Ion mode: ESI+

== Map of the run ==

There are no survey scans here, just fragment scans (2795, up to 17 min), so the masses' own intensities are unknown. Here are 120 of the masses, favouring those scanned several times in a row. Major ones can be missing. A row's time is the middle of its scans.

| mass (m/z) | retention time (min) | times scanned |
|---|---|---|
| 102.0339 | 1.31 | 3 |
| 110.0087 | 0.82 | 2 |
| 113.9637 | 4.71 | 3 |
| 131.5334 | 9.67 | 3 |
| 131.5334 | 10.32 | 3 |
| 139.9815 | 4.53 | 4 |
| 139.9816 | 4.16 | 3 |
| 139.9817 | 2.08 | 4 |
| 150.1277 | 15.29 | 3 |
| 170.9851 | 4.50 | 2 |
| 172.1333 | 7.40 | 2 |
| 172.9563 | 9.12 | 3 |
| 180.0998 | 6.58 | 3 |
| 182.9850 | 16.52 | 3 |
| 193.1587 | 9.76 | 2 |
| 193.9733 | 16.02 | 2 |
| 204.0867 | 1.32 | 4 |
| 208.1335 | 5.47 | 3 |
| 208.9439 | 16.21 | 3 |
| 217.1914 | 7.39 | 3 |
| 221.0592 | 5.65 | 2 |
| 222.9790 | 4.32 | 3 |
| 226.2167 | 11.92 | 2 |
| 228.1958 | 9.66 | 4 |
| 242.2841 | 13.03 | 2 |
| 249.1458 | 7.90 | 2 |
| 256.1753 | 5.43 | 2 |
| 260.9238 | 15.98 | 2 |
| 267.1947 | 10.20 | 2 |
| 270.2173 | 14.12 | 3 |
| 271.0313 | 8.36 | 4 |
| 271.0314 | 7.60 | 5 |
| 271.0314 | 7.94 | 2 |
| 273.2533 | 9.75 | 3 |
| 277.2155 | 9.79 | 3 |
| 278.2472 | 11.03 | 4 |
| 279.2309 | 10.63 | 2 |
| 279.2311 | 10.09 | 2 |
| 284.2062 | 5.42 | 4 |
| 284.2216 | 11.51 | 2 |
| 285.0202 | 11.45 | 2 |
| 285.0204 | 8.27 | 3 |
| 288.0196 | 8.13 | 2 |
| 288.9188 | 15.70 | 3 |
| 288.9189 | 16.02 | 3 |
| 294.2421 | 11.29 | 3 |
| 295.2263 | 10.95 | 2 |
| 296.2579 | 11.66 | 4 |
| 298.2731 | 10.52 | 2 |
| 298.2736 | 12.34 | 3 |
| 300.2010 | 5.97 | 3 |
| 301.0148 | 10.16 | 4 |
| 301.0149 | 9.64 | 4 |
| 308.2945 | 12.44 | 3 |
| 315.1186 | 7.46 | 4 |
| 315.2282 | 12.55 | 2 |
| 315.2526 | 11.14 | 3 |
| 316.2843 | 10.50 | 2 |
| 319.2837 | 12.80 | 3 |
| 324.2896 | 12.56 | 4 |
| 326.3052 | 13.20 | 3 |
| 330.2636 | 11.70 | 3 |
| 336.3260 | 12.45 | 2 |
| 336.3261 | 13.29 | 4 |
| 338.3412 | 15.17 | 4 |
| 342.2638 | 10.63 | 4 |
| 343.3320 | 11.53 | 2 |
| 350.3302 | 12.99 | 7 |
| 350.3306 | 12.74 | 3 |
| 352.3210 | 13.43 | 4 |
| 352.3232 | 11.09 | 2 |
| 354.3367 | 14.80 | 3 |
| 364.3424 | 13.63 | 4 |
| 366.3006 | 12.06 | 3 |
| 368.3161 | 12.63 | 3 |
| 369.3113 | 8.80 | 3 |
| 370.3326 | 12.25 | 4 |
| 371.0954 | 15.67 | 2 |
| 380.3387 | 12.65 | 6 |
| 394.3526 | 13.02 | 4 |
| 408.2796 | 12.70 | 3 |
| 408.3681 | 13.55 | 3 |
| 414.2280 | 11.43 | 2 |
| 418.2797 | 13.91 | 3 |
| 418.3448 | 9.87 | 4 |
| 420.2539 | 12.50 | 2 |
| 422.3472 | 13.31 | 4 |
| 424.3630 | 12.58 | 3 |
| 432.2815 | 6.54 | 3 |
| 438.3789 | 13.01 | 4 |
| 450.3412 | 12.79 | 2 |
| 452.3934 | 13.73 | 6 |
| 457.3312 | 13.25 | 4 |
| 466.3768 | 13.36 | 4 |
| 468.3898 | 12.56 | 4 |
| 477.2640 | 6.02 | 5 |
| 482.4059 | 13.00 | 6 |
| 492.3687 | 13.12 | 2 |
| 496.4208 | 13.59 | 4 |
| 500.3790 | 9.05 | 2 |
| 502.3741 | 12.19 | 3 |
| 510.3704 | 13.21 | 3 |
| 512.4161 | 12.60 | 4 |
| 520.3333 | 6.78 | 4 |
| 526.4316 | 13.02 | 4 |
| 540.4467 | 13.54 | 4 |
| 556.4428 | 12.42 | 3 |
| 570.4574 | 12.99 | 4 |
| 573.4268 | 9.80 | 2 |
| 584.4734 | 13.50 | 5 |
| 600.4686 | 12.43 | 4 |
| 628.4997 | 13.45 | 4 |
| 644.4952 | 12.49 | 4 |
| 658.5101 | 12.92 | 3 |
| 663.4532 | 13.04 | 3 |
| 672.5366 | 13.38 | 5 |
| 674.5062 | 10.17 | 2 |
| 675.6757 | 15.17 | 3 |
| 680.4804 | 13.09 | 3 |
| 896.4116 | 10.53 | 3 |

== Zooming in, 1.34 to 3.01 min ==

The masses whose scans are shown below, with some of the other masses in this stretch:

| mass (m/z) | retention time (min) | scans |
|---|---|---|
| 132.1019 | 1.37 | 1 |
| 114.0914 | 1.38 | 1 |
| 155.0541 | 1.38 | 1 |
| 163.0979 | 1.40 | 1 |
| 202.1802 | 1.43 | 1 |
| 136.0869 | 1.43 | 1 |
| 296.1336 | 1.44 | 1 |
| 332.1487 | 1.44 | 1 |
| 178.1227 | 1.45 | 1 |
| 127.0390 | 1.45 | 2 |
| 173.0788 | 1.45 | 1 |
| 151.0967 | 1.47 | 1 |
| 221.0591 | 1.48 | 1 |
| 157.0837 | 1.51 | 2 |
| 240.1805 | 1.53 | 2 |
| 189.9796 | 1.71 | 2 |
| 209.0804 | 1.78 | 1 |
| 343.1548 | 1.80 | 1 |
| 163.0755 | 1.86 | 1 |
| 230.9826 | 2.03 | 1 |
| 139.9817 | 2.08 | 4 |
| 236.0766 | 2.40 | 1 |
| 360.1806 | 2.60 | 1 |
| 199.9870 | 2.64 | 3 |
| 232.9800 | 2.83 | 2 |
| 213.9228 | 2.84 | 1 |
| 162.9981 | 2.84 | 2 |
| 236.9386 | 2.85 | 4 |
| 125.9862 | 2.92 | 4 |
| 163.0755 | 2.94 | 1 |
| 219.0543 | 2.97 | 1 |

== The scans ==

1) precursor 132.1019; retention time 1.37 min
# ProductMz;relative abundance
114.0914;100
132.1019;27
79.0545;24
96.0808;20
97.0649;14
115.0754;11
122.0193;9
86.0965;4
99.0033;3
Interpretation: Likely formula C6H13NO2 ([M+H]+, ion C6H14NO2+).
Peaks:
- m/z 79.0545 C6H7+ (2 H2O + NH3 lost)
- m/z 86.0965 C5H12N+ (CH2O2 lost)
- m/z 96.0808 C6H10N+ (2 H2O lost)
- m/z 97.0649 C6H9O+ (H2O + NH3 lost)
- m/z 114.0914 C6H12NO+ (H2O lost)
- m/z 115.0754 C6H11O2+ (NH3 lost)
- m/z 132.1019 precursor
Chance of each structure for C6H13NO2 [M+H]+:
- Aminocaproic acid, NCCCCCC(=O)O (0.23)
- NCCCCC(O)C=O (in silico) (0.04)
- something else (0.73)

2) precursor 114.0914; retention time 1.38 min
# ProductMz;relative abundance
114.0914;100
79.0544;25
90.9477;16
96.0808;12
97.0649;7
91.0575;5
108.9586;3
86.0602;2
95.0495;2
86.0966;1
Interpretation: Elutes with scan 1, and the two masses fit one molecule, C6H13NO2, as [M+H]+ there and [M+H-H2O]+ here. Going by this scan only: Tentatively Caprolactam, OC1=NCCCCC1 (C6H11NO, [M+H]+). A better scan would help confirm this.
Peaks:
- m/z 79.0544 C6H7+ (H2O + NH3 lost)
- m/z 86.0602 C4H8NO+ (C2H4 lost)
- m/z 96.0808 C6H10N+ (H2O lost)
- m/z 97.0649 C6H9O+ (NH3 lost)
- m/z 114.0914 precursor
Chance of each structure for C6H11NO [M+H]+:
- Caprolactam, OC1=NCCCCC1 (0.63)
- Cyclohexanone oxime, ON=C1CCCCC1 (0.03)
- something else (0.34)

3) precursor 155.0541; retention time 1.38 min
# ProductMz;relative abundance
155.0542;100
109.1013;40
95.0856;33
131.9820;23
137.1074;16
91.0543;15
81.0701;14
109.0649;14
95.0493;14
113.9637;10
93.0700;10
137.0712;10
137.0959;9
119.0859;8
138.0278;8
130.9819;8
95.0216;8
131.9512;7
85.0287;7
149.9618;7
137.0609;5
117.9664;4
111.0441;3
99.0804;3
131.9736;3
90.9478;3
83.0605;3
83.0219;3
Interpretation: Best ion formula, uncertain: C3H8N4NaO2+. The call may need more than this one scan. Some main peaks are unassigned, so the spectrum may be mixed.

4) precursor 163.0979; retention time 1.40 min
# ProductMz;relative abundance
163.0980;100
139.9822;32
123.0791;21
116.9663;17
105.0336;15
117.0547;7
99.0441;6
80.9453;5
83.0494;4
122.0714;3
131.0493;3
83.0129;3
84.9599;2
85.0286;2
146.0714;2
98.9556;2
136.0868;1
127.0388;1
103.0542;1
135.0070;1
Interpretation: Best ion formula, uncertain: C8H11N4+. The call may need more than this one scan.

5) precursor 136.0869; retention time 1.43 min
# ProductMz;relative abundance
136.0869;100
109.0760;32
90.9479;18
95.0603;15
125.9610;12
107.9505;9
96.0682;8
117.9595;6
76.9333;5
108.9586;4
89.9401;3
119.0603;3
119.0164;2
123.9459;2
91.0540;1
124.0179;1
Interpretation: The ion is C7H10N3+.
Peaks:
- m/z 95.0603 C5H7N2+ (C2H3N lost)
- m/z 109.0760 C6H9N2+ (HCN lost)
- m/z 119.0603 C7H7N2+ (NH3 lost)
- m/z 136.0869 precursor

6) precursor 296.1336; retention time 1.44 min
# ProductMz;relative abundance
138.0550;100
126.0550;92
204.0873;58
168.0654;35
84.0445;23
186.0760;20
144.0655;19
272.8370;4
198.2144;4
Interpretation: Likely formula C11H21NO8 ([M+H]+, ion C11H22NO8+). Likely class: Organooxygen compounds.
Peaks:
- m/z 84.0445 C4H6NO+
- m/z 126.0550 C6H8NO2+
- m/z 138.0550 C7H8NO2+
- m/z 144.0655 C6H10NO3+
- m/z 168.0654 C8H10NO3+
- m/z 186.0760 C8H12NO4+
- m/z 204.0873 C8H14NO5+ (C3H8O3 lost)

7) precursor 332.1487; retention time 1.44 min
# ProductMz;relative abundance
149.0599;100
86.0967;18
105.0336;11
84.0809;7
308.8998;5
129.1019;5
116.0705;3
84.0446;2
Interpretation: The ion is C18H22NO5+.
Peaks:
- m/z 84.0809 C5H10N+
- m/z 86.0967 C5H12N+
- m/z 105.0336 C7H5O+
- m/z 149.0599 C9H9O2+
Chance of each structure for C18H18O5 [M+NH4]+:
- Diethylene glycol dibenzoate, O=C(OCCOCCOC(=O)c1ccccc1)c1ccccc1 (0.11)
- something else (0.89)

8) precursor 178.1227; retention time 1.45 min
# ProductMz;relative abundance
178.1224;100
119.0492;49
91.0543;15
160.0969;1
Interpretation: The ion is C11H16NO+.
Peaks:
- m/z 91.0543 C7H7+ (C4H9NO lost)
- m/z 119.0492 C8H7O+ (C3H9N lost)
- m/z 178.1224 precursor

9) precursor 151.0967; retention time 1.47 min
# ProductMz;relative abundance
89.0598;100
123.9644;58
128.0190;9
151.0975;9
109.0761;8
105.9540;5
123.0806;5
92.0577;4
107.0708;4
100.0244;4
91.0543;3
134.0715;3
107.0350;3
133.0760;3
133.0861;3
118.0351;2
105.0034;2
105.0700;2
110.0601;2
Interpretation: Likely formula C6H14O4 ([M+H]+, ion C6H15O4+).
Peaks:
- m/z 89.0598 C4H9O2+ (C2H6O2 lost)
- m/z 151.0975 precursor
Chance of each structure for C6H14O4 [M+H]+:
- Triethylene glycol, OCCOCCOCCO (0.52)
- something else (0.48)

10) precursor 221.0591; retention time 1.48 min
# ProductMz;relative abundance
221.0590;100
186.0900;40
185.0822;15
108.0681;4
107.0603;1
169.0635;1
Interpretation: Likely formula C10H9ClN4 ([M+H]+, ion C10H10ClN4+).
Peaks:
- m/z 108.0681 C6H8N2+•
- m/z 185.0822 C10H9N4+ (HCl lost)
- m/z 186.0900 C10H10N4+•
- m/z 221.0590 precursor
Chance of each structure for C10H9ClN4 [M+H]+:
- 4-N-(6-chloropyridazin-3-yl)benzene-1,4-diamine, Nc1ccc(Nc2ccc(Cl)nn2)cc1 (0.15)
- 4-N-(5-chloropyrimidin-2-yl)benzene-1,4-diamine, Nc1ccc(Nc2ncc(Cl)cn2)cc1 (0.04)
- Nc1ccc(Nc2nccc(Cl)n2)cc1 (in silico) (0.03)
- something else (0.78)

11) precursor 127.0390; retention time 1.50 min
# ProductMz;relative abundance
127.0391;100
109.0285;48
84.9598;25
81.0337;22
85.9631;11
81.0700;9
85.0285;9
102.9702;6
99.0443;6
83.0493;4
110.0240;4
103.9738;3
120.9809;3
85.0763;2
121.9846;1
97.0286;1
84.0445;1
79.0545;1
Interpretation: The ion is C6H7O3+.
Peaks:
- m/z 81.0337 C5H5O+ (CH2O2 lost)
- m/z 83.0493 C5H7O+ (CO2 lost)
- m/z 85.0285 C4H5O2+ (C2H2O lost)
- m/z 99.0443 C5H7O2+ (CO lost)
- m/z 109.0285 C6H5O2+ (H2O lost)
- m/z 127.0391 precursor

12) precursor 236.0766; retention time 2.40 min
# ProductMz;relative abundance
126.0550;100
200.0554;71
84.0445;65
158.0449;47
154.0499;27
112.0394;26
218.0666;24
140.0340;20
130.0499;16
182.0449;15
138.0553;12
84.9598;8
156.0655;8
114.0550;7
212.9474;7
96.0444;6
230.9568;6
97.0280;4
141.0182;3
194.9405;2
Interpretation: Likely formula C8H13NO7 ([M+H]+, ion C8H14NO7+).
Peaks:
- m/z 84.0445 C4H6NO+
- m/z 96.0444 C5H6NO+
- m/z 97.0280 C5H5O2+
- m/z 112.0394 C5H6NO2+
- m/z 114.0550 C5H8NO2+
- m/z 126.0550 C6H8NO2+
- m/z 130.0499 C5H8NO3+
- m/z 138.0553 C7H8NO2+
- m/z 140.0340 C6H6NO3+
- m/z 154.0499 C7H8NO3+
- m/z 156.0655 C7H10NO3+ (CH4O4 lost)
- m/z 158.0449 C6H8NO4+ (C2H6O3 lost)
- m/z 182.0449 C8H8NO4+ (3 H2O lost)
- m/z 200.0554 C8H10NO5+ (2 H2O lost)
- m/z 218.0666 C8H12NO6+ (H2O lost)
Chance of each structure for C8H13NO7 [M+H]+:
- N-Acetyltalosaminuronic acid, CC(=O)NC1C(O)OC(C(=O)O)C(O)C1O (0.21)
- 5-acetamido-2,3,4-trihydroxy-6-oxohexanoic acid, CC(=O)NC(C=O)C(O)C(O)C(O)C(=O)O (0.07)
- 6-acetamido-3,4,6-trihydroxyoxane-2-carboxylic acid, CC(=O)NC1(O)CC(O)C(O)C(C(=O)O)O1 (0.04)
- something else (0.68)

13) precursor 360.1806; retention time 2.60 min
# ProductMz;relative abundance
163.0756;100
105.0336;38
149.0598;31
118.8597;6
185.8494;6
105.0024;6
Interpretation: Likely formula C20H22O5 ([M+NH4]+, ion C20H26NO5+). Likely class: Benzene and substituted derivatives.
Peaks:
- m/z 105.0336 C7H5O+
- m/z 149.0598 C9H9O2+
- m/z 163.0756 C10H11O2+

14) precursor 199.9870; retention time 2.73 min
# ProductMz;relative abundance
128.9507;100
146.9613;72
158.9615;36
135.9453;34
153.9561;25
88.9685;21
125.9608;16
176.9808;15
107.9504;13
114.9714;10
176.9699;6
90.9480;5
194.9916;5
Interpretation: Likely inorganic or metal-containing ion.

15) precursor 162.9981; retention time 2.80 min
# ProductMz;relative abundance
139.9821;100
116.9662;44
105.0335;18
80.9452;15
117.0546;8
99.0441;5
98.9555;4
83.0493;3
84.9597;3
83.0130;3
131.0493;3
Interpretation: Likely inorganic or metal-containing ion.

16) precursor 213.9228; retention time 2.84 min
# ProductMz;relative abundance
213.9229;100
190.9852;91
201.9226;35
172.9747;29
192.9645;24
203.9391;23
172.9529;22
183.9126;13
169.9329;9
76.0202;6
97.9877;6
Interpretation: Likely inorganic or metal-containing ion.

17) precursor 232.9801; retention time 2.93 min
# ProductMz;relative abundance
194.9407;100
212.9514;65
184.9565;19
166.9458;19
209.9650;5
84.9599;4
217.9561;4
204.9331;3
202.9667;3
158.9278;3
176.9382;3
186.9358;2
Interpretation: Likely inorganic or metal-containing ion.

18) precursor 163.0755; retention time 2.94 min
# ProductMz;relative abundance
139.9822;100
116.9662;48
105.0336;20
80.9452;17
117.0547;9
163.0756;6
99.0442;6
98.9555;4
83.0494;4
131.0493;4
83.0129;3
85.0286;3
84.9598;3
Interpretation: Best ion formula, uncertain: C10H11O2+. The call may need more than this one scan. Some main peaks are unassigned, so the spectrum may be mixed.

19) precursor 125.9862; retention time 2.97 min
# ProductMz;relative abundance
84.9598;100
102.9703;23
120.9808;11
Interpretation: Reads as calcium adduct ion (CaC3H4NO2+).

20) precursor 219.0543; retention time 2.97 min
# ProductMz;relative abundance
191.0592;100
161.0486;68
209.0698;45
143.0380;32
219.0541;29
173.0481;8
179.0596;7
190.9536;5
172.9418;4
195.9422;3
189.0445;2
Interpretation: Reads as calcium adduct ion (CaC7H15O5+). A better scan would help confirm this.

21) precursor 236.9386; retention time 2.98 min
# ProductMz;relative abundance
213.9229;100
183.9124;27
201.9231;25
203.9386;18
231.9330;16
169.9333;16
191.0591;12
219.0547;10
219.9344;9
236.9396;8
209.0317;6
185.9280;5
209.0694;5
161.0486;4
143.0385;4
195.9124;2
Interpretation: Likely inorganic or metal-containing ion.

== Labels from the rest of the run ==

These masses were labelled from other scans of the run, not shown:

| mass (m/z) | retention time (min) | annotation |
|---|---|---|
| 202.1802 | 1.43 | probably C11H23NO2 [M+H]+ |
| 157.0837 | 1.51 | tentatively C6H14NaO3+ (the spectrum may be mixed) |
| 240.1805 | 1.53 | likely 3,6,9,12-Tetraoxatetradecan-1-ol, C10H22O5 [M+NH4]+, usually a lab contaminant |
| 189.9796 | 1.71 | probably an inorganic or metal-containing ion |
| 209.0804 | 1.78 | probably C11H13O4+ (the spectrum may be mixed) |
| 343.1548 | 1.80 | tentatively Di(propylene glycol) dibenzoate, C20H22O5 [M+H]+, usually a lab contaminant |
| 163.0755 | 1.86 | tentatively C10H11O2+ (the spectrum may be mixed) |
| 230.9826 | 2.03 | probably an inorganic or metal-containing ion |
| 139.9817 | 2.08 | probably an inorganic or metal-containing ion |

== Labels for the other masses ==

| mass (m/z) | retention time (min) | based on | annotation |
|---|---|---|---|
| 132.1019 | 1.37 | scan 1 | probably C6H13NO2 [M+H]+ |
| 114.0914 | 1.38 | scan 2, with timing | tentatively Caprolactam, C6H11NO [M+H]+, usually a lab contaminant, though it may just be [M+H-H2O]+ of the molecule that gives 132.1019 (C6H13NO2) |
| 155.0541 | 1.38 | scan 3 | tentatively C3H8N4NaO2+ (the spectrum may be mixed) |
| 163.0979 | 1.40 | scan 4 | tentatively C8H11N4+ |
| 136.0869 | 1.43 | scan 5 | C7H10N3+ |
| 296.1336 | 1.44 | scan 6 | probably C11H21NO8 [M+H]+ |
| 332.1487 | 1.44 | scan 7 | C18H22NO5+ |
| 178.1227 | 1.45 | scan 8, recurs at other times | C11H16NO+ (perhaps background, or a peak's tail) |
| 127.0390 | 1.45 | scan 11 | C6H7O3+ |
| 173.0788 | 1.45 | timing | probably [M+Na]+ of the molecule that gives 151.0967 (C6H14O4) |
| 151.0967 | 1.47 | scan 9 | probably C6H14O4 [M+H]+ |
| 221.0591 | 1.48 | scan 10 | probably C10H9ClN4 [M+H]+ |
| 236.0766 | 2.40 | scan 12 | probably C8H13NO7 [M+H]+ |
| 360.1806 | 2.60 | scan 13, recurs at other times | probably C20H22O5 [M+NH4]+ (perhaps background, or a peak's tail) |
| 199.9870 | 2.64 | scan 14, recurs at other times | probably an inorganic or metal-containing ion (perhaps background, or a peak's tail) |
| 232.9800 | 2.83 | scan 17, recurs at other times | probably an inorganic or metal-containing ion (perhaps background, or a peak's tail) |
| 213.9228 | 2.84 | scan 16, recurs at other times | probably an inorganic or metal-containing ion (perhaps background, or a peak's tail) |
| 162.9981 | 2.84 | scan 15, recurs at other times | probably an inorganic or metal-containing ion (perhaps background, or a peak's tail) |
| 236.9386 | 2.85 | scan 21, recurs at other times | probably an inorganic or metal-containing ion (perhaps background, or a peak's tail) |
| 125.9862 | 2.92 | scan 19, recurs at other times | probably a calcium adduct ion (perhaps background, or a peak's tail) |
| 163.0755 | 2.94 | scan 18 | tentatively C10H11O2+ (the spectrum may be mixed) |
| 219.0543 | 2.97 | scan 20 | probably a calcium adduct ion |

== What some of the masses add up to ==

- At 1.47 min, 2 masses probably come from one molecule, C6H14O4: 151.0967 [M+H]+ and 173.0788 [M+Na]+.